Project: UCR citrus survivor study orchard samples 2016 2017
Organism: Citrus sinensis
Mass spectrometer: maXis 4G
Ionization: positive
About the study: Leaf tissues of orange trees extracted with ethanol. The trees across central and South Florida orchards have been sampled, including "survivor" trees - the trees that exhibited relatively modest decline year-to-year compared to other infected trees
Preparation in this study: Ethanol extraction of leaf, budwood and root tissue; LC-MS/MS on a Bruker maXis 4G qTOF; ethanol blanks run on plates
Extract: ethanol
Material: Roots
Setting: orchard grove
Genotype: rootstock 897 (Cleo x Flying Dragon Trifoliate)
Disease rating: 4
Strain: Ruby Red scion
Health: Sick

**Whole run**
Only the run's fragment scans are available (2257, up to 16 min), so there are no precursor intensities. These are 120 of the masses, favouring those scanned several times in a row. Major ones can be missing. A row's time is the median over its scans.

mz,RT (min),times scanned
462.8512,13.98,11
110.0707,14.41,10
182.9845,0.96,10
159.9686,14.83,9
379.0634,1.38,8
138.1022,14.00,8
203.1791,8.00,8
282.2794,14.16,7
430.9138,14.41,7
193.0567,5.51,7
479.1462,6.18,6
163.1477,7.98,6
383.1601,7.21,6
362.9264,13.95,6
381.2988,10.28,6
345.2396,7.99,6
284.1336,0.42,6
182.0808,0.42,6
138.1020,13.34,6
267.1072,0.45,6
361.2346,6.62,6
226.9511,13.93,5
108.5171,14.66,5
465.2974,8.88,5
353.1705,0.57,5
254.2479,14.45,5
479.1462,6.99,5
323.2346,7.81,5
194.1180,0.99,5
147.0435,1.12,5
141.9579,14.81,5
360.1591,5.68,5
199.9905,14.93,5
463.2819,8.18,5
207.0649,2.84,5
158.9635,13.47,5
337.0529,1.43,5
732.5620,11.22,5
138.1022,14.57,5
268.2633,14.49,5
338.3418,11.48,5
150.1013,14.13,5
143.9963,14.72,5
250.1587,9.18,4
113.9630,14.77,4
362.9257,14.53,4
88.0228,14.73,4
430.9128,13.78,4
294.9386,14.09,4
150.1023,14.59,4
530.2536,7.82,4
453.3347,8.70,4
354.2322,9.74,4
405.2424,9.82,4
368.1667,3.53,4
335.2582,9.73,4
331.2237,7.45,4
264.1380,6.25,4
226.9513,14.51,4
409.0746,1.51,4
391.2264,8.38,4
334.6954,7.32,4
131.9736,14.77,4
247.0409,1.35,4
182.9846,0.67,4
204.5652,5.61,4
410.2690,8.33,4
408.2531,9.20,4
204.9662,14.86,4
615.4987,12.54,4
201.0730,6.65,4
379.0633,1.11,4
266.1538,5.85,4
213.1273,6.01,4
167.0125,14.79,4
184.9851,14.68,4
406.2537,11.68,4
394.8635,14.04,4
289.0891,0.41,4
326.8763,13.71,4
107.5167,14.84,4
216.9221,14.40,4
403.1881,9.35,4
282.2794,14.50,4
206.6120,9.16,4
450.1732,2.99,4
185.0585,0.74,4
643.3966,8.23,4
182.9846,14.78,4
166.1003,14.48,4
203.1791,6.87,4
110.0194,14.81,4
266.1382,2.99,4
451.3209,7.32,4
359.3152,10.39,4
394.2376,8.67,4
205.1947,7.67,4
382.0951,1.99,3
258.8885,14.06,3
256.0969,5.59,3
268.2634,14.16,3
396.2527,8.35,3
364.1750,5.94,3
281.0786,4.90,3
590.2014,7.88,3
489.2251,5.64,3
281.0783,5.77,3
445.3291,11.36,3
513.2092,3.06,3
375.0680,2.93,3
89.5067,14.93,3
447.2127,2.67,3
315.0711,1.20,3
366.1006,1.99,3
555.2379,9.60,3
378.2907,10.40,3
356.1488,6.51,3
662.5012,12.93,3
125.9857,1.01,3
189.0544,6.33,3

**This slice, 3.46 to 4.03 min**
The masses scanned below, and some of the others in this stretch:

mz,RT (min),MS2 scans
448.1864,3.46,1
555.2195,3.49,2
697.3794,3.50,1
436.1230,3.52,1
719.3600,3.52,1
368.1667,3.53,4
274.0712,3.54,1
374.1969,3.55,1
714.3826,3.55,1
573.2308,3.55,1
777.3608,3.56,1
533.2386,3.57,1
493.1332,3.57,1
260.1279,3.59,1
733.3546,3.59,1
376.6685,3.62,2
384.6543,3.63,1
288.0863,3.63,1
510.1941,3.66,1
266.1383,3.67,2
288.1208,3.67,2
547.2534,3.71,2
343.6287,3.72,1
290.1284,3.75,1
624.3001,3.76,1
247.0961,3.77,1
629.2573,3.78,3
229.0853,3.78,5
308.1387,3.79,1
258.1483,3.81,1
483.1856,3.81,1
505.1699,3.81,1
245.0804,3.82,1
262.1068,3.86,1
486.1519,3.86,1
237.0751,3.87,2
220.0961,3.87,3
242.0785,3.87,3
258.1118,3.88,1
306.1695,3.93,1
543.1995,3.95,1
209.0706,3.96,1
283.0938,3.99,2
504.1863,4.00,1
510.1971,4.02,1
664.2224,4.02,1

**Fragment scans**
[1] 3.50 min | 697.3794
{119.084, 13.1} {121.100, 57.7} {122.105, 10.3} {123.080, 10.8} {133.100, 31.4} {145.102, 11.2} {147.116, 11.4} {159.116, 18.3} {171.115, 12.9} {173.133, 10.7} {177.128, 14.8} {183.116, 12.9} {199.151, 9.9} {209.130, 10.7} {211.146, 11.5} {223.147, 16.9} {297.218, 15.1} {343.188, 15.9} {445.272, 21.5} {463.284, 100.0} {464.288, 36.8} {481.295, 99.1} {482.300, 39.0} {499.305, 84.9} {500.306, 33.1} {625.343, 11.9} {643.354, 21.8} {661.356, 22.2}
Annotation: C36H57O13+; most likely C36H56O13 as [M+H]+. No structure assigned. Confidence 0.93.
Annotated peaks: 119.084: C9H11+; 121.100: C9H13+; 123.080: C8H11O+; 133.100: C10H13+; 147.116: C11H15+; 159.116: C12H15+; 171.115: C13H15+; 173.133: C13H17+; 177.128: C12H17O+; 183.116: C14H15+; 209.130: C16H17+; 211.146: C16H19+; 223.147: C17H19+; 297.218: C21H29O+; 343.188: C21H27O4+; 661.356: C36H53O11+ (loss of 2 H2O)

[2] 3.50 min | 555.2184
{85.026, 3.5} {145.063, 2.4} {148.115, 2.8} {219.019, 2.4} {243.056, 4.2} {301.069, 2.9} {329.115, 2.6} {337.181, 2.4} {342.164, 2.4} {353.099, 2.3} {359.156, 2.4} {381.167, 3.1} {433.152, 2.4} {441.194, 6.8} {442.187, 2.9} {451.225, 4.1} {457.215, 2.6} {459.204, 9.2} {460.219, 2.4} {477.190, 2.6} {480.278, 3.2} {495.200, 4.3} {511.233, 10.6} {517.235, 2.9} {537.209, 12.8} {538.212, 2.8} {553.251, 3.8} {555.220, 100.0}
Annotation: Ion formula probably C28H36NaO10+. Confidence 0.56.
Annotated peaks: 85.026: C2H6NaO2+; 329.115: C20H18NaO3+; 337.181: C22H25O3+; 457.215: C24H34NaO7+ (loss of C4H2O3); 459.204: C25H31O8+ (loss of C3H5NaO2); 511.233: C27H36NaO8+ (loss of CO2); 537.209: C28H34NaO9+ (loss of H2O); 555.220: C28H36NaO10+ precursor

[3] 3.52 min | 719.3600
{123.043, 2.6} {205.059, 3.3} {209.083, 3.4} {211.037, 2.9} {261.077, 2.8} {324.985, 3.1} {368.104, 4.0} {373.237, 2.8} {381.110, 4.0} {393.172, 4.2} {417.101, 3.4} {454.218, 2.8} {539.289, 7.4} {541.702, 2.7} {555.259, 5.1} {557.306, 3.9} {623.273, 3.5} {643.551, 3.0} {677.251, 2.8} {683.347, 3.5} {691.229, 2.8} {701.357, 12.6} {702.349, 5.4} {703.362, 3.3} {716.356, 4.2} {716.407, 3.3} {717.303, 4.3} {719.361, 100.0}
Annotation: Appears at about the same time as scan 1, and the two masses fit one molecule, C36H56O13, as [M+H]+ there and [M+Na]+ here. That would make the ion C36H56NaO13+.

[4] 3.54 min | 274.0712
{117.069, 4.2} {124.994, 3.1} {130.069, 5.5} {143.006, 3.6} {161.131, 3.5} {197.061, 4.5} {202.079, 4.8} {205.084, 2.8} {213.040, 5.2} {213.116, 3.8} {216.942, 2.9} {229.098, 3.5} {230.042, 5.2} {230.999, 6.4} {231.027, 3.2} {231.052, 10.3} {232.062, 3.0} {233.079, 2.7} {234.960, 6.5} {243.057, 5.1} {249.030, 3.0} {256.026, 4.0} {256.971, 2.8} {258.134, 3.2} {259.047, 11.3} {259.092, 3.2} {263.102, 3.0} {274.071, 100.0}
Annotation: Ion formula probably C14H12NO5+.

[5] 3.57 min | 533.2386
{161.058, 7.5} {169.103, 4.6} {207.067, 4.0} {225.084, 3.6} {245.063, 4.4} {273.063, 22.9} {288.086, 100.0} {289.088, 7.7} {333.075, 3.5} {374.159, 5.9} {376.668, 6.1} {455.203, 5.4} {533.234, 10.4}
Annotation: Ion formula probably C29H33N4O6+. Confidence 0.60. Likely class: Azoles.
Annotated peaks: 288.086: C15H14NO5+; 374.159: C20H24NO6+; 533.234: C29H33N4O6+ precursor
Candidates for C29H32N4O6 [M+H]+, with the chance of each: COc1ccc(C2C(=C(O)c3cnn(-c4ccccc4)c3C)C(=O)C(=O)N2CCN2CCOCC2)cc1OC (15%); COc1cccc(C2C(=C(O)c3cnn(-c4ccccc4)c3C)C(=O)C(=O)N2CCN2CCOCC2)c1OC (7%); COc1ccc(OC)c(C2C(=C(O)c3cnn(-c4ccccc4)c3C)C(=O)C(=O)N2CCN2CCOCC2)c1 (5%); other (73%)

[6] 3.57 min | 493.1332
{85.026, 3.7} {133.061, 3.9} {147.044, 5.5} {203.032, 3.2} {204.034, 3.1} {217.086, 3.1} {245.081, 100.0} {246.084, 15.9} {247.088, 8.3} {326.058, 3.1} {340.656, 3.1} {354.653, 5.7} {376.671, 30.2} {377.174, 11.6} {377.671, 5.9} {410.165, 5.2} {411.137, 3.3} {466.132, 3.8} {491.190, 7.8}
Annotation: Composition C23H25O12+; not identified further. This scan alone may not settle the call. Confidence 0.92.
Annotated peaks: 147.044: C9H7O2+; 245.081: C14H13O4+

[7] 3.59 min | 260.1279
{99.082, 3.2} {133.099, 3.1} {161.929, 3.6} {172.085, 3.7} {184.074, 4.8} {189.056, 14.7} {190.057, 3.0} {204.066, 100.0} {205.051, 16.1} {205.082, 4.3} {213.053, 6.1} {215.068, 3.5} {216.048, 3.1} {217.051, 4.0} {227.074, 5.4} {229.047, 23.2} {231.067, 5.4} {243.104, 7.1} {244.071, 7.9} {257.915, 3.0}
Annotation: C15H18NO3+; most likely C15H17NO3 as [M+H]+. No structure assigned. Confidence 0.83.
Annotated peaks: 189.056: C11H9O3+ (loss of C4H9N); 204.066: C11H10NO3+ (loss of C4H8)

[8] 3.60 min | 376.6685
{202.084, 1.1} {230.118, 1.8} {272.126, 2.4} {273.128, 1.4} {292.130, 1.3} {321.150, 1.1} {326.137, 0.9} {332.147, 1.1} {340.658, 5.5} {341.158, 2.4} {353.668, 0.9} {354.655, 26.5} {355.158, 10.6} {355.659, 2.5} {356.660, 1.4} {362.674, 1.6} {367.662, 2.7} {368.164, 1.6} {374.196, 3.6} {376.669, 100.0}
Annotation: Likely inorganic or metal-containing ion. This scan alone may not settle the call. Confidence 0.78.

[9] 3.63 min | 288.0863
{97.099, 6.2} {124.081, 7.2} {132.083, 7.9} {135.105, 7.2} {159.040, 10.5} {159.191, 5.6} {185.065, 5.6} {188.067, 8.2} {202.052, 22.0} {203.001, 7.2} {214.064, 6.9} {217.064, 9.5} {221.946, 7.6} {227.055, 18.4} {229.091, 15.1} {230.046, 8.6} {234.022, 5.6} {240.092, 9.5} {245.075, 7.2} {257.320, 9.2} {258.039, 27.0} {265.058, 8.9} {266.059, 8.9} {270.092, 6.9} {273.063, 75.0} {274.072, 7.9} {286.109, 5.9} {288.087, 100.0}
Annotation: C15H14NO5+; most likely C15H13NO5 as [M+H]+. No structure assigned. This scan alone may not settle the call. Confidence 0.78.
Annotated peaks: 230.046: C12H8NO4+ (loss of C3H6O); 258.039: C13H8NO5+ (loss of C2H6); 274.072: C14H12NO5+ (loss of CH2); 288.087: C15H14NO5+ precursor

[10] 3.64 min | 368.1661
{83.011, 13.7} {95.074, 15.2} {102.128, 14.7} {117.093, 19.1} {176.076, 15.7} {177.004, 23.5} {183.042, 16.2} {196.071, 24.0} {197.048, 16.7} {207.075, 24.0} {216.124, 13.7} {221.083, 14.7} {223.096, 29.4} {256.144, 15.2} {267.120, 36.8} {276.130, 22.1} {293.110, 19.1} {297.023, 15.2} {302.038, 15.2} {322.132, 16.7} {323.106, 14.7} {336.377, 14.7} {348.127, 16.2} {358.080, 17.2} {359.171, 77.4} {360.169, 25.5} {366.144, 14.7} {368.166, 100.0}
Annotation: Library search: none. Formula: undetermined. Losses from the precursor: C2H7N to 323.106. Low-mass fragments fit 102.128 C6H16N+.

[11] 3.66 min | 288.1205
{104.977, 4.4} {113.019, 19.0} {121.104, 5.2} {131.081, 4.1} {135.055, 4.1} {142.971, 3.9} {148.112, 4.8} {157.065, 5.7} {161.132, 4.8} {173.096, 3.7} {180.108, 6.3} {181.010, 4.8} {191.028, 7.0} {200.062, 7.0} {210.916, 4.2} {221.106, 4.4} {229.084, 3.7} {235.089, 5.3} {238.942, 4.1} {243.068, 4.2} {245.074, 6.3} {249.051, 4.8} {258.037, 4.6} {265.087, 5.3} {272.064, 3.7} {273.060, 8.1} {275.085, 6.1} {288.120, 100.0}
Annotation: Composition C14H19NNaO4+; not identified further. This ion alone may not settle the call.

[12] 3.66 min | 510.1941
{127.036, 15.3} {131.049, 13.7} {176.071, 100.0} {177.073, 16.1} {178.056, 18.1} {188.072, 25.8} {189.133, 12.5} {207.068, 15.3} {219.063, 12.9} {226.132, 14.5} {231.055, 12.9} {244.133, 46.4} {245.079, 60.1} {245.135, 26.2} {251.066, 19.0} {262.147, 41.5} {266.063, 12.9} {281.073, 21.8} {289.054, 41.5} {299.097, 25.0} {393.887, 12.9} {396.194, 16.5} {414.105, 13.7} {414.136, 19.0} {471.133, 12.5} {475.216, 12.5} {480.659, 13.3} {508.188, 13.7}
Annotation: Ion formula probably C24H32NO11+. This scan alone may not settle the call. Confidence 0.79.
Annotated peaks: 131.049: C9H7O+; 176.071: C10H10NO2+; 219.063: C12H11O4+; 244.133: C15H18NO2+; 245.079: C14H13O4+; 289.054: C11H13O9+; 299.097: C10H19O10+; 414.105: C17H20NO11+ (loss of C7H12); 414.136: C18H24NO10+ (loss of C6H8O)

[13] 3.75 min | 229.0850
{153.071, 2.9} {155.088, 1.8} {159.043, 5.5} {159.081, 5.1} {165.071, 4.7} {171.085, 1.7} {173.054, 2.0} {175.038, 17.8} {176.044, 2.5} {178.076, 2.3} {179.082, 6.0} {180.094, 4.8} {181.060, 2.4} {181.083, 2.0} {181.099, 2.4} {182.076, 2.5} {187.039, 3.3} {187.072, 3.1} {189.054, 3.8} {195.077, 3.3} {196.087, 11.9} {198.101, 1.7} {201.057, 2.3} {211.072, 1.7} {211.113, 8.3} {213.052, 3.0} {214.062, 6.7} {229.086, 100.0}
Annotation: Ion formula probably C14H13O3+.

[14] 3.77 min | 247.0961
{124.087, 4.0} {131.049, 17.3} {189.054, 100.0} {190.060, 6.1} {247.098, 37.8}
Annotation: [M+H]+ of C14H14O4; a weak lead is 7-methoxy-8-(3-oxobutyl)chromen-2-one, COc1ccc2ccc(=O)oc2c1CCC(C)=O or something close to it. Confidence 0.51. Likely class: Coumarins and derivatives.
Annotated peaks: 131.049: C9H7O+; 189.054: C11H9O3+ (loss of C3H6O); 247.098: C14H15O4+ precursor
Candidates for C14H14O4 [M+H]+, with the chance of each: 7-methoxy-8-(3-oxobutyl)chromen-2-one, COc1ccc2ccc(=O)oc2c1CCC(C)=O (42%); other (58%)

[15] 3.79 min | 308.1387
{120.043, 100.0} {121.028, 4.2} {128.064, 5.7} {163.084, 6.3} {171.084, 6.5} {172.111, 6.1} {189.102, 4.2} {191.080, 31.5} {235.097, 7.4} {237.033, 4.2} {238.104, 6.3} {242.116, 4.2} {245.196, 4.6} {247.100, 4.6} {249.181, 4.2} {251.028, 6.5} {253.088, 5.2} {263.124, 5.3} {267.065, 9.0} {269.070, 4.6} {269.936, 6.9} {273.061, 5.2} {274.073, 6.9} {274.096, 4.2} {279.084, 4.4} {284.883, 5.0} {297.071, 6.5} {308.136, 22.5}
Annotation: Ion formula probably C18H18N3O2+. Confidence 0.70.
Annotated peaks: 120.043: C7H6NO+; 121.028: C7H5O2+; 172.111: C12H14N+; 189.102: C11H13N2O+; 191.080: C10H11N2O2+; 242.116: C15H16NO2+ (loss of C3H2N2); 274.096: C17H12N3O+; 308.136: C18H18N3O2+ precursor

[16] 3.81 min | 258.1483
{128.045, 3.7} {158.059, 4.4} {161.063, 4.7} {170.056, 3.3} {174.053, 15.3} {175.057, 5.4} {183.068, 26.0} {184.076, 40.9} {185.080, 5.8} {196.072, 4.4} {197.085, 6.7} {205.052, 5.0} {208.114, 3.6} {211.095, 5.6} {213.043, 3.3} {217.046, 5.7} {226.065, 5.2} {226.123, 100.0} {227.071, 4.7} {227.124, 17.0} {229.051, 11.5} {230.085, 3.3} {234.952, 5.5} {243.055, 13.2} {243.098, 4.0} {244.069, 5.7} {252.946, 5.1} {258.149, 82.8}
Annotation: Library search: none. Tentative formulas, best first: C16H20NO2+ 0.76. Top candidate: [M+H]+ of C16H19NO2. Assuming C16H20NO2+: fragments: 226.123 C15H16NO+, 184.076 C12H10NO+, 174.053 C10H8NO2+, 158.059 C10H8NO+. Losses from the precursor: CH4O to 226.123.

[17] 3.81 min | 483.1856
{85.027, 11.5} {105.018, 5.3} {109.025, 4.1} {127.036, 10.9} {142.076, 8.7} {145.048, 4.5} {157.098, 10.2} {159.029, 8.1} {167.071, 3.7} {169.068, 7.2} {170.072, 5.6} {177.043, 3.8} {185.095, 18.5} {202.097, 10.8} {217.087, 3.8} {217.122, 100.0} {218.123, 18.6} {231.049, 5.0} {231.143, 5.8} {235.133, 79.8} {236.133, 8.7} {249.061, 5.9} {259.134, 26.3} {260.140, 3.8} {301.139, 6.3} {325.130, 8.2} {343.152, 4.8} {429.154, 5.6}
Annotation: C23H31O11+; most likely C23H30O11 as [M+H]+. No structure assigned. Confidence 0.84.
Annotated peaks: 85.027: C4H5O2+; 105.018: C3H5O4+; 159.029: C6H7O5+; 185.095: C13H13O+; 217.122: C14H17O2+; 231.049: C9H11O7+; 235.133: C14H19O3+; 249.061: C9H13O8+; 259.134: C16H19O3+; 325.130: C16H21O7+; 343.152: C20H23O5+; 429.154: C23H25O8+ (loss of 3 H2O)

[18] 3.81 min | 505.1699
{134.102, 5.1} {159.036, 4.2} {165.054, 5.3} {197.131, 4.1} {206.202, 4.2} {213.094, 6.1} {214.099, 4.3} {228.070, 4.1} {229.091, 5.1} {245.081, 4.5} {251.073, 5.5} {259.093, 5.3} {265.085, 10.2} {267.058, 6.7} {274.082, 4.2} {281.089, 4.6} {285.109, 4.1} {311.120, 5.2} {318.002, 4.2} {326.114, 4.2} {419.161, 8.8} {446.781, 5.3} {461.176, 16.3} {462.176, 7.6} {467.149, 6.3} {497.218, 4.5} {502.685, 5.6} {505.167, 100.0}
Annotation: Appears at about the same time as scan 17, and the two masses fit one molecule, C23H30O11, as [M+H]+ there and [M+Na]+ here. Without that clue: Ion formula probably C25H29O11+. This scan alone may not settle the call.

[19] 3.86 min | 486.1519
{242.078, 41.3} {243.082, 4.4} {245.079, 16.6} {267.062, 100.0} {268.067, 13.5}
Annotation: Ion formula probably C26H25NNaO7+. Confidence 0.50.
Annotated peaks: 242.078: C12H13NNaO3+

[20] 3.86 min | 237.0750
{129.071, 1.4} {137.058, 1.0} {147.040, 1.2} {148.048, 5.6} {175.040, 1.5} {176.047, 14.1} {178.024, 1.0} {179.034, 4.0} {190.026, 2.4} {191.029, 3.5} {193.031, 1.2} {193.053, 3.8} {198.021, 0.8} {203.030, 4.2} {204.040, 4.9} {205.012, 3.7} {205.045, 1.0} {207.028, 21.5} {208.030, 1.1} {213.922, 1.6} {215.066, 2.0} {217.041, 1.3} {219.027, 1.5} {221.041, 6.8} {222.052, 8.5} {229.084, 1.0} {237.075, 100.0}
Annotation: C12H13O5+; most likely C12H12O5 as [M+H]+. No structure assigned. This scan alone may not settle the call. Confidence 0.84.
Annotated peaks: 129.071: C10H9+; 137.058: C8H9O2+; 175.040: C10H7O3+ (loss of C2H6O2); 179.034: C9H7O4+ (loss of C3H6O); 207.028: C10H7O5+ (loss of C2H6); 237.075: C12H13O5+ precursor
Candidates for C12H12O5 [M+H]+, with the chance of each: 5,7,8-Trimethoxycoumarin, COc1cc(OC)c2ccc(=O)oc2c1OC (8%); Stellatin, COc1cc2oc(C)cc(=O)c2c(O)c1OC (7%); 3,4,5-trimethoxychromen-2-one, COc1c(OC)c2c(OC)cccc2oc1=O (5%); COc1cc(=O)c2c(OC)c(OC)ccc2o1 (in silico) (4%); 5,6,7-trimethoxy-4H-chromen-4-one, COc1cc2occc(=O)c2c(OC)c1OC (4%); other (72%)

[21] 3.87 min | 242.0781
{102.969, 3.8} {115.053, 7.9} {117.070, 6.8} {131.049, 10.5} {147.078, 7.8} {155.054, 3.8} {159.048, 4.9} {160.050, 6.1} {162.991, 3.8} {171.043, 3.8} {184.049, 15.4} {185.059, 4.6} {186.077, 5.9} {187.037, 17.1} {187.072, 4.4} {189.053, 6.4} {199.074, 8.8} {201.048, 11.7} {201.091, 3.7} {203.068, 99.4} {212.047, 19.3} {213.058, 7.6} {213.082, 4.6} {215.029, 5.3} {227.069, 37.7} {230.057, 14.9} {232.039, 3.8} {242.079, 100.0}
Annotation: Ion formula probably C12H13NNaO3+. This scan alone may not settle the call. Confidence 0.71.
Annotated peaks: 115.053: C9H7+; 117.070: C9H9+; 131.049: C9H7O+; 185.059: C12H9O2+; 187.072: C10H12NaO2+ (loss of C2HNO); 199.074: C11H12NaO2+ (loss of HNCO); 242.079: C12H13NNaO3+ precursor

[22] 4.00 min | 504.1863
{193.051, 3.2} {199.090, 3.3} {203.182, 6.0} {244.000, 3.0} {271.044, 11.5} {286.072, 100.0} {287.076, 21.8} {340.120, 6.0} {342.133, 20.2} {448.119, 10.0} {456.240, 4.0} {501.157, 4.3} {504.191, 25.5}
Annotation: Ion formula probably C25H30NO10+. Confidence 0.60.
Annotated peaks: 271.044: C11H11O8+; 286.072: C15H12NO5+; 340.120: C12H22NO10+; 342.133: C19H20NO5+; 448.119: C21H22NO10+ (loss of C4H8); 504.191: C25H30NO10+ precursor

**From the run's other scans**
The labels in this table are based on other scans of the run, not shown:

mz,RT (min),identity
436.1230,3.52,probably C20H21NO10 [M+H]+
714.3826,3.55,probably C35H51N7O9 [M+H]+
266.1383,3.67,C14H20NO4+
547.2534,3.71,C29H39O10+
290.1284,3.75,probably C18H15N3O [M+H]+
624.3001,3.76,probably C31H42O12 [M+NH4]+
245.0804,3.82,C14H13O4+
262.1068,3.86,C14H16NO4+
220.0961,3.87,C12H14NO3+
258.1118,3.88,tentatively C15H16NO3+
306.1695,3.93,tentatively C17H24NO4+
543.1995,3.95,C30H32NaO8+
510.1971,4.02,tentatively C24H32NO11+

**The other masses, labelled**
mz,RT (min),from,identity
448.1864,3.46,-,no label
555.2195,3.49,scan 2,tentatively C28H36NaO10+
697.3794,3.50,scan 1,probably C36H56O13 [M+H]+
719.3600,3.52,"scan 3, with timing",probably [M+Na]+ of the molecule that gives 697.3794 (C36H56O13)
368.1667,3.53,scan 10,no label
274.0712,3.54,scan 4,tentatively C14H12NO5+
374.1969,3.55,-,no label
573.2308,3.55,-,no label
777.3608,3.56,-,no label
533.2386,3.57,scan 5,tentatively C29H33N4O6+
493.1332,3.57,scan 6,probably C23H25O12+
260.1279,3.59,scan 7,probably C15H17NO3 [M+H]+
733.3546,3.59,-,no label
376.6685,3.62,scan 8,probably an inorganic or metal-containing ion
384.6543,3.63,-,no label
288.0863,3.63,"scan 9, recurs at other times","probably C15H13NO5 [M+H]+ (perhaps background, or a peak's tail)"
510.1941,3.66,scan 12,tentatively C24H32NO11+
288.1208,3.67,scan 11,probably C14H19NNaO4+
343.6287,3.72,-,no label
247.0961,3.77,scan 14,"tentatively 7-methoxy-8-(3-oxobutyl)chromen-2-one or an isomer, C14H14O4 [M+H]+"
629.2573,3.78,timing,probably [M+Na]+ of the molecule that gives 624.3001 (C31H42O12)
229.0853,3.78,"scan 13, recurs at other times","tentatively C14H13O3+ (perhaps background, or a peak's tail)"
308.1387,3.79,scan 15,tentatively C18H18N3O2+
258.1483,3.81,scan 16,no label
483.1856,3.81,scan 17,probably C23H30O11 [M+H]+
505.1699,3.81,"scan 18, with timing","tentatively C25H29O11+, though it may just be [M+Na]+ of the molecule that gives 483.1856 (C23H30O11)"
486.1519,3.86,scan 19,tentatively C26H25NNaO7+
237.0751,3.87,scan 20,probably C12H12O5 [M+H]+
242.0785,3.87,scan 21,tentatively C12H13NNaO3+
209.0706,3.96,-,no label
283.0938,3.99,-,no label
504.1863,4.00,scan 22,tentatively C25H30NO10+
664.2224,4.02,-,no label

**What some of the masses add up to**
- At 3.50 min, 2 masses probably come from one molecule, C36H56O13: 697.3794 [M+H]+ and 719.3600 [M+Na]+.
- At 3.76 min, 2 masses probably come from one molecule, C31H42O12: 624.3001 [M+NH4]+ and 629.2573 [M+Na]+.